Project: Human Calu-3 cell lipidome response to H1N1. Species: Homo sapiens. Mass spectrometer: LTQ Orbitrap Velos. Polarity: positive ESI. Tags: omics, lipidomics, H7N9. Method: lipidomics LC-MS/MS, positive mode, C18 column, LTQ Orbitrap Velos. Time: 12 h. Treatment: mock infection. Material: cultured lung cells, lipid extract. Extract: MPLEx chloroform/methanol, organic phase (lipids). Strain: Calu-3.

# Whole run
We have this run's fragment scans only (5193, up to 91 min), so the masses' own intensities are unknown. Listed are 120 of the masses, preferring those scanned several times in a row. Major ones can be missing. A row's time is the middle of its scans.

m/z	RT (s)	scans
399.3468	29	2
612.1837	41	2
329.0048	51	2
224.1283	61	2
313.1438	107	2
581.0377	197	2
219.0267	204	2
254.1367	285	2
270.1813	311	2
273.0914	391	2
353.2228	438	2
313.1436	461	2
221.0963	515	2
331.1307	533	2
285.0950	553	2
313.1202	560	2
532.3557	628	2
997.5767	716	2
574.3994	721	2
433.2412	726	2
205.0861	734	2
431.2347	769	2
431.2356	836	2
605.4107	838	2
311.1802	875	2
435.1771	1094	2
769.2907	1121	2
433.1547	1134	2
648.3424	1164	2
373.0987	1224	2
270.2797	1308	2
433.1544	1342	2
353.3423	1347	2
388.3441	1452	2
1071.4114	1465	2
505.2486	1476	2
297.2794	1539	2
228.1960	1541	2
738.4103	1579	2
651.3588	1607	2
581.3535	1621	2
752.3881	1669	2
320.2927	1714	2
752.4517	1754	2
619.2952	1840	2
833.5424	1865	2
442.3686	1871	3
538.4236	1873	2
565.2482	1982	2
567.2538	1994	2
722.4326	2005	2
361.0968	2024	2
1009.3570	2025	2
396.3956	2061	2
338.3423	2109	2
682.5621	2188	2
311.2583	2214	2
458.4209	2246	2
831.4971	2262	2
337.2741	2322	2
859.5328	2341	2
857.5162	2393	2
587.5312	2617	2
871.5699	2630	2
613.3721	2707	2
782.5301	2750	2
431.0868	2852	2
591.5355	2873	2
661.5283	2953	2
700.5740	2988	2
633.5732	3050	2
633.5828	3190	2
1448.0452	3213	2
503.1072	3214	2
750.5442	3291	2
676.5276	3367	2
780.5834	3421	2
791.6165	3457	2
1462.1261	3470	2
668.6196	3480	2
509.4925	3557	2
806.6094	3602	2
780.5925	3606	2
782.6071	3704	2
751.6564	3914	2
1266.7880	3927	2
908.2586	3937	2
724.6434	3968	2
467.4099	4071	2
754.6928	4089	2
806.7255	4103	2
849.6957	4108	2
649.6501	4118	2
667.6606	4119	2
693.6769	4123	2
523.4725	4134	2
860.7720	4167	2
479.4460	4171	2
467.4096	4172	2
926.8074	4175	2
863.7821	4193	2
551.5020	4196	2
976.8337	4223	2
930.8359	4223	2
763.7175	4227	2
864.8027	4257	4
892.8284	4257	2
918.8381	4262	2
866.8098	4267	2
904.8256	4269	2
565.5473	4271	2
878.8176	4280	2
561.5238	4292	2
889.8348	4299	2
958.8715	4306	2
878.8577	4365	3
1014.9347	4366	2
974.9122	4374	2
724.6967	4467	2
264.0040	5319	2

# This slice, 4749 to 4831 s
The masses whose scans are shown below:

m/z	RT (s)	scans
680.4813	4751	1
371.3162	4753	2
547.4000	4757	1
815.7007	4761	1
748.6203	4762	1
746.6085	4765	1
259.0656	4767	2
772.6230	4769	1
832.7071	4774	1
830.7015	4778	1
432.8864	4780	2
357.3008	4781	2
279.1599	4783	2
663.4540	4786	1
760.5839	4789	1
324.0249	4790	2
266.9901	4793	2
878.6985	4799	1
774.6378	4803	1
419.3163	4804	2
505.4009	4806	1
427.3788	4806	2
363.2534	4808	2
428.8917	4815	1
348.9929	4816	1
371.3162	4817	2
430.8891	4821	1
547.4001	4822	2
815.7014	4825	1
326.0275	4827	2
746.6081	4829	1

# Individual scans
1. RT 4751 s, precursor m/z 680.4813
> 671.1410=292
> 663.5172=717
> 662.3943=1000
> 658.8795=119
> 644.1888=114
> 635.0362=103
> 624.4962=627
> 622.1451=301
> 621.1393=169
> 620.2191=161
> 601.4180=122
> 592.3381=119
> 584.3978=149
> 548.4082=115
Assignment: Tentative composition C42H67NO4P+. This ion alone may not settle the call.

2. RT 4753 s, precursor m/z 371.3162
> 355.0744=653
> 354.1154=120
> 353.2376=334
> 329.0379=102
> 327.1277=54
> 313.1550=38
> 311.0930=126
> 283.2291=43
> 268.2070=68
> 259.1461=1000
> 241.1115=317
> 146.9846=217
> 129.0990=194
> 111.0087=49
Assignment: Composition C22H43O4+; not identified further. A better scan would help confirm this. Much of the strong signal is not assigned to this ion.

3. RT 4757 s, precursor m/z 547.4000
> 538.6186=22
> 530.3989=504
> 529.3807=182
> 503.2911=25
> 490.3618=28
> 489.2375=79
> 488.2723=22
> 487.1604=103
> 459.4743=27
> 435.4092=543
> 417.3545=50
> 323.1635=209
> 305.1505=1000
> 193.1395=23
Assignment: Tentative composition C33H55O6+. Much of the strong signal is not assigned to this ion.

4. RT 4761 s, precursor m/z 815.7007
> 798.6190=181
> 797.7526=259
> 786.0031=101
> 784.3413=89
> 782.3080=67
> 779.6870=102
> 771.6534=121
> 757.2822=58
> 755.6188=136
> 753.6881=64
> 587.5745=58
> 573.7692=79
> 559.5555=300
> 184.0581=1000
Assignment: Tentative composition C47H96N2O6P+.

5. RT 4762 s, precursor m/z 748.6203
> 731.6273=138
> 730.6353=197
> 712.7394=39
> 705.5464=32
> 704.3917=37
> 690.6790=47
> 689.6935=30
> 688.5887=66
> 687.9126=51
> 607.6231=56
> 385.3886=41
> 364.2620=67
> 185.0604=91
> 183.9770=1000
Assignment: Tentative composition C42H87NO7P+. A better scan would help confirm this.
Fragment ions: 185.0604 C12H9O2+

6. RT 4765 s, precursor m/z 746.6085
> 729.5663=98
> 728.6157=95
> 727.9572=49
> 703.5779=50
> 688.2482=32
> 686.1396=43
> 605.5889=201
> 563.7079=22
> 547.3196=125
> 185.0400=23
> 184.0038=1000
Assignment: Tentative composition C42H85NO7P+. A better scan would help confirm this.

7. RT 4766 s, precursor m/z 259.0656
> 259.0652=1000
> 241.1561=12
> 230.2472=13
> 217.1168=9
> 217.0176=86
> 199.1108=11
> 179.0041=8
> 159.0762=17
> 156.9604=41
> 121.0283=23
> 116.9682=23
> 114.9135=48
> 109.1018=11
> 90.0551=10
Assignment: Mass differences fit C3H6 to 217.0176. Low-mass fragments fit 159.0762 C6H11N2O3+, 109.1018 C8H13+, 90.0551 C3H8NO2+.

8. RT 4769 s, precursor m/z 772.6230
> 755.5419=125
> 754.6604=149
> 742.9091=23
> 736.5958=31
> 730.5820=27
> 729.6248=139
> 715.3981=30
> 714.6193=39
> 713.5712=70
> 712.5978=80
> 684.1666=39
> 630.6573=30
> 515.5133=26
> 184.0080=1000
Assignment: A weak lead: PC 36:0, C44H88NO8P, [M+H-H2O]+.
Fragment ions: 712.5978 C42H83NO5P+

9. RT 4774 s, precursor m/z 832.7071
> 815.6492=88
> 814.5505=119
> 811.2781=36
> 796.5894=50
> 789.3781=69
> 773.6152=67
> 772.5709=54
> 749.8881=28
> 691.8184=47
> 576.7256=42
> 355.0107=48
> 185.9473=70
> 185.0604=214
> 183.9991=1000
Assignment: Tentative composition C48H97NO7P+. The selected precursor is its M+2 isotope peak.

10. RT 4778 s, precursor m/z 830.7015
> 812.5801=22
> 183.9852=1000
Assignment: Tentative composition C48H97NO7P+. A better scan would help confirm this. Much of the strong signal is not assigned to this ion.

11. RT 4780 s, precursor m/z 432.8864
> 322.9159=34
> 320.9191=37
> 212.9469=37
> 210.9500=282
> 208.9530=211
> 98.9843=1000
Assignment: Likely inorganic or metal-containing ion.

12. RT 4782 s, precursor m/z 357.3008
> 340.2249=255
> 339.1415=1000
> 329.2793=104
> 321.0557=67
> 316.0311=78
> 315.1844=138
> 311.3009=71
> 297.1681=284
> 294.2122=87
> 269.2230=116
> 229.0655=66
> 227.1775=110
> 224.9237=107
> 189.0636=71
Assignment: Tentative composition C21H41O4+. A better scan would help confirm this.

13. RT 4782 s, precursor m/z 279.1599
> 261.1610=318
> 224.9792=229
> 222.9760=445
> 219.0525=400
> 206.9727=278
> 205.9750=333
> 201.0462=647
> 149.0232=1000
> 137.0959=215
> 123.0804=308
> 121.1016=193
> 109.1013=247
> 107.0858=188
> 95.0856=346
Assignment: Composition C16H23O4+; not identified further.

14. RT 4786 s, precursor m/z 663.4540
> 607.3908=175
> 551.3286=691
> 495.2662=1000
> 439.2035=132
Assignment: Likely Tris(2,4-di-tert-butylphenyl)phosphate, CC(C)(C)c1ccc(OP(=O)(Oc2ccc(C(C)(C)C)cc2C(C)(C)C)Oc2ccc(C(C)(C)C)cc2C(C)(C)C)c(C(C)(C)C)c1 (C42H63O4P, [M+H]+). Likely class: Organic phosphoric acids and derivatives.
Fragment ions: 439.2035 C26H32O4P+; 495.2662 C30H40O4P+; 551.3286 C34H48O4P+; 607.3908 C38H56O4P+
Possible structures for C42H63O4P [M+H]+ (probability): Tris(2,4-di-tert-butylphenyl)phosphate, CC(C)(C)c1ccc(OP(=O)(Oc2ccc(C(C)(C)C)cc2C(C)(C)C)Oc2ccc(C(C)(C)C)cc2C(C)(C)C)c(C(C)(C)C)c1, p=0.80; tris(3,5-ditert-butylphenyl) phosphate, CC(C)(C)c1cc(OP(=O)(Oc2cc(C(C)(C)C)cc(C(C)(C)C)c2)Oc2cc(C(C)(C)C)cc(C(C)(C)C)c2)cc(C(C)(C)C)c1, p=0.04; something else, p=0.16

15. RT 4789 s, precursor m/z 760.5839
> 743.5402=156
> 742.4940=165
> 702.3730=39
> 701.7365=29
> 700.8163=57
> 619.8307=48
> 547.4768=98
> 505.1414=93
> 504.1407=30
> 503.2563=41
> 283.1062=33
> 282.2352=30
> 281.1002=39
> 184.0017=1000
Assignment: Tentative composition C42H83NO8P+. A better scan would help confirm this.

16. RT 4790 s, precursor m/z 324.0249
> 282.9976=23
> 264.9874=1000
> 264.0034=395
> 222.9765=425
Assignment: Mass differences fit C2H4O2 to 264.0034. Ranked ion formulas (unconfirmed): C8H16KNO8P+, score 0.44.

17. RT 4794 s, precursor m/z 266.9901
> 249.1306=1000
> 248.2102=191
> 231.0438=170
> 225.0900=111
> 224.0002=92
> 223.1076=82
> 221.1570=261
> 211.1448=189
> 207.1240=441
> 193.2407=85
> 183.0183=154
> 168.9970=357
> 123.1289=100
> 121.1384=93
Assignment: Likely inorganic or metal-containing ion. A better scan would help confirm this.

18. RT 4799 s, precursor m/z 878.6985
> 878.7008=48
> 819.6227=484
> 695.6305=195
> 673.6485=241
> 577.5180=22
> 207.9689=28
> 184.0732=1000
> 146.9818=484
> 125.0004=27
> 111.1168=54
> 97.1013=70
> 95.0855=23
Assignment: Mass differences fit C3H9N to 819.6227. Low-mass fragments fit 111.1168 C8H15+, 97.1013 C7H13+.

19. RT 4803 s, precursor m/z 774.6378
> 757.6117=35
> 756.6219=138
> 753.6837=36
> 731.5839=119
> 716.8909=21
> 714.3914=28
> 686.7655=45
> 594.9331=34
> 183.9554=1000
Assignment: Tentative composition C44H89NO7P+. A better scan would help confirm this.

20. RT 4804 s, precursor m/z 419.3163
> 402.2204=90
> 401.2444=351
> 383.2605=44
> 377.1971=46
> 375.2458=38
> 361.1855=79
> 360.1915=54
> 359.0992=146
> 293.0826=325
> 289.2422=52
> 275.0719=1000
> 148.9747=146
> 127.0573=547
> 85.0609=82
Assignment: Tentative composition C26H43O4+. A better scan would help confirm this. Much of the strong signal is not assigned to this ion.

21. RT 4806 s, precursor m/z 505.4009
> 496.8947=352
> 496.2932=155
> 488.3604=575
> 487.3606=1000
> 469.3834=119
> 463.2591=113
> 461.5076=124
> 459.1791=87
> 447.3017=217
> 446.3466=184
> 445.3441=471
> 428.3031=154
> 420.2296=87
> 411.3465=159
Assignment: Tentative composition C30H53N2O4+. A better scan would help confirm this.

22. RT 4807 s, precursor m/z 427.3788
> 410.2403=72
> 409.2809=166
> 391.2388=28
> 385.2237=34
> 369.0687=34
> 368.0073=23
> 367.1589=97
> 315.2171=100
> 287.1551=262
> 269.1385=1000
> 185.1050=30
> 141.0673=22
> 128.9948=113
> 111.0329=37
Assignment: Composition C26H51O4+; not identified further. A better scan would help confirm this. Much of the strong signal is not assigned to this ion.

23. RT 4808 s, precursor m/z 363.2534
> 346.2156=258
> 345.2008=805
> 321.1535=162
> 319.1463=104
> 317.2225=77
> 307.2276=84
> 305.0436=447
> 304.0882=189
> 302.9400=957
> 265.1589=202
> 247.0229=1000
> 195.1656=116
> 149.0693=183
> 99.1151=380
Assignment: Tentative composition C22H35O4+. Much of the strong signal is not assigned to this ion.

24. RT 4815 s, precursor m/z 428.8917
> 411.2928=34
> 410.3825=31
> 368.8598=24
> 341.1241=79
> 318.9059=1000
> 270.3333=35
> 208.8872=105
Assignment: Likely inorganic or metal-containing ion.

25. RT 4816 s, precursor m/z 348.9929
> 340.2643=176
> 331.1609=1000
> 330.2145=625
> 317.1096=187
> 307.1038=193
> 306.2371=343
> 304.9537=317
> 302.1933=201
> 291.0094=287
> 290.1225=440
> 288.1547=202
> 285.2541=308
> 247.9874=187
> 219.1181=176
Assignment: Likely inorganic or metal-containing ion. A better scan would help confirm this.

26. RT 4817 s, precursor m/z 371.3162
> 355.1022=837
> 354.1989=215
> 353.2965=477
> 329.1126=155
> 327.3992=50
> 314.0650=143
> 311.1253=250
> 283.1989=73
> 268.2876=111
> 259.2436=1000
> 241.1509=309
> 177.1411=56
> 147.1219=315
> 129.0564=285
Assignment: Tentative composition C22H43O4+. Much of the strong signal is not assigned to this ion.

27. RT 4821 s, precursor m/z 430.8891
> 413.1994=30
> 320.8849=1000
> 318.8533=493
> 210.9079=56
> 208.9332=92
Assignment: Likely inorganic or metal-containing ion.

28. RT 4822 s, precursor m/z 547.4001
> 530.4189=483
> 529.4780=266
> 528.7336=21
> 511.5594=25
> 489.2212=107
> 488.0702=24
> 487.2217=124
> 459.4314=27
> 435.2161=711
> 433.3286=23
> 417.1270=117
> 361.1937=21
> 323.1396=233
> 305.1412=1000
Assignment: Composition C33H55O6+; not identified further. A better scan would help confirm this. Much of the strong signal is not assigned to this ion.

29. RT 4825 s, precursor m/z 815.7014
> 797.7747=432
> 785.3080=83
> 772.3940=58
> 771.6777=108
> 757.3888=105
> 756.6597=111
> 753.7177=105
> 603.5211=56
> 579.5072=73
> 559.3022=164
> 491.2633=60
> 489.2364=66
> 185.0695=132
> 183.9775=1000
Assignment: Tentative composition C47H96N2O6P+.

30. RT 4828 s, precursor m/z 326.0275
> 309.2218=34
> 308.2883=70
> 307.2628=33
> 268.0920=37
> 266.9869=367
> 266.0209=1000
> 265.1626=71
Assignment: Likely inorganic or metal-containing ion. A better scan would help confirm this.

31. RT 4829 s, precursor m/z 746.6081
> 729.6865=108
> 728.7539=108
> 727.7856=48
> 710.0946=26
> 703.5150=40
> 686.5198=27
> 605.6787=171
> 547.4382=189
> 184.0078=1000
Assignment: Tentative composition C42H85NO7P+.

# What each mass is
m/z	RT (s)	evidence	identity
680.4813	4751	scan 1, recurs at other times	tentatively C42H67NO4P+ (perhaps background, or a peak's tail)
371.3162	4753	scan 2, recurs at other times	probably C22H43O4+ (the spectrum may be mixed) (perhaps background, or a peak's tail)
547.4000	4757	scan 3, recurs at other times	tentatively C33H55O6+ (the spectrum may be mixed) (perhaps background, or a peak's tail)
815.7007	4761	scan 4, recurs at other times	tentatively C47H96N2O6P+ (perhaps background, or a peak's tail)
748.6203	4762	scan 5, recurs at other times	tentatively C42H87NO7P+ (perhaps background, or a peak's tail)
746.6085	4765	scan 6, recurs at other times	tentatively C42H85NO7P+ (perhaps background, or a peak's tail)
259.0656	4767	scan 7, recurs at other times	unlabelled (perhaps background, or a peak's tail)
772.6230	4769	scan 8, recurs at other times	tentatively PC 36:0, C44H88NO8P [M+H-H2O]+ (perhaps background, or a peak's tail)
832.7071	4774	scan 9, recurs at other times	perhaps an isotope peak of C48H97NO7P+ (perhaps background, or a peak's tail)
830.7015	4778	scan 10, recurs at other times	tentatively C48H97NO7P+ (the spectrum may be mixed) (perhaps background, or a peak's tail)
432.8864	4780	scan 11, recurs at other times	probably an inorganic or metal-containing ion (perhaps background, or a peak's tail)
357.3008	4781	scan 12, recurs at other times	tentatively C21H41O4+ (perhaps background, or a peak's tail)
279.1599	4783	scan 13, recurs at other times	probably C16H23O4+ (perhaps background, or a peak's tail)
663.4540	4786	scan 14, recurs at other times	likely Tris(2,4-di-tert-butylphenyl)phosphate, C42H63O4P [M+H]+, usually a lab contaminant (perhaps background, or a peak's tail)
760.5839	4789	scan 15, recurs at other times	tentatively C42H83NO8P+ (perhaps background, or a peak's tail)
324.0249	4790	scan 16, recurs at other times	unlabelled (perhaps background, or a peak's tail)
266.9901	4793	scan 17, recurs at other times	probably an inorganic or metal-containing ion (perhaps background, or a peak's tail)
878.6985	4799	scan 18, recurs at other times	unlabelled (perhaps background, or a peak's tail)
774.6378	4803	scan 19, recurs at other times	tentatively C44H89NO7P+ (perhaps background, or a peak's tail)
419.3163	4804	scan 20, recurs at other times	tentatively C26H43O4+ (the spectrum may be mixed) (perhaps background, or a peak's tail)
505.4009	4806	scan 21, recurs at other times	tentatively C30H53N2O4+ (perhaps background, or a peak's tail)
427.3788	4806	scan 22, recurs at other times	probably C26H51O4+ (the spectrum may be mixed) (perhaps background, or a peak's tail)
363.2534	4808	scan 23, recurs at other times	tentatively C22H35O4+ (the spectrum may be mixed) (perhaps background, or a peak's tail)
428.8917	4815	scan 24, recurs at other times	probably an inorganic or metal-containing ion (perhaps background, or a peak's tail)
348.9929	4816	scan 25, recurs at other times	probably an inorganic or metal-containing ion (perhaps background, or a peak's tail)
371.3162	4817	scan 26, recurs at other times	tentatively C22H43O4+ (the spectrum may be mixed) (perhaps background, or a peak's tail)
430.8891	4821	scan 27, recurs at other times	probably an inorganic or metal-containing ion (perhaps background, or a peak's tail)
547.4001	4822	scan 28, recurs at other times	probably C33H55O6+ (the spectrum may be mixed) (perhaps background, or a peak's tail)
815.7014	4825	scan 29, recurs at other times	tentatively C47H96N2O6P+ (perhaps background, or a peak's tail)
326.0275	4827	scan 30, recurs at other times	probably an inorganic or metal-containing ion (perhaps background, or a peak's tail)
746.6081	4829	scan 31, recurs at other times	tentatively C42H85NO7P+ (perhaps background, or a peak's tail)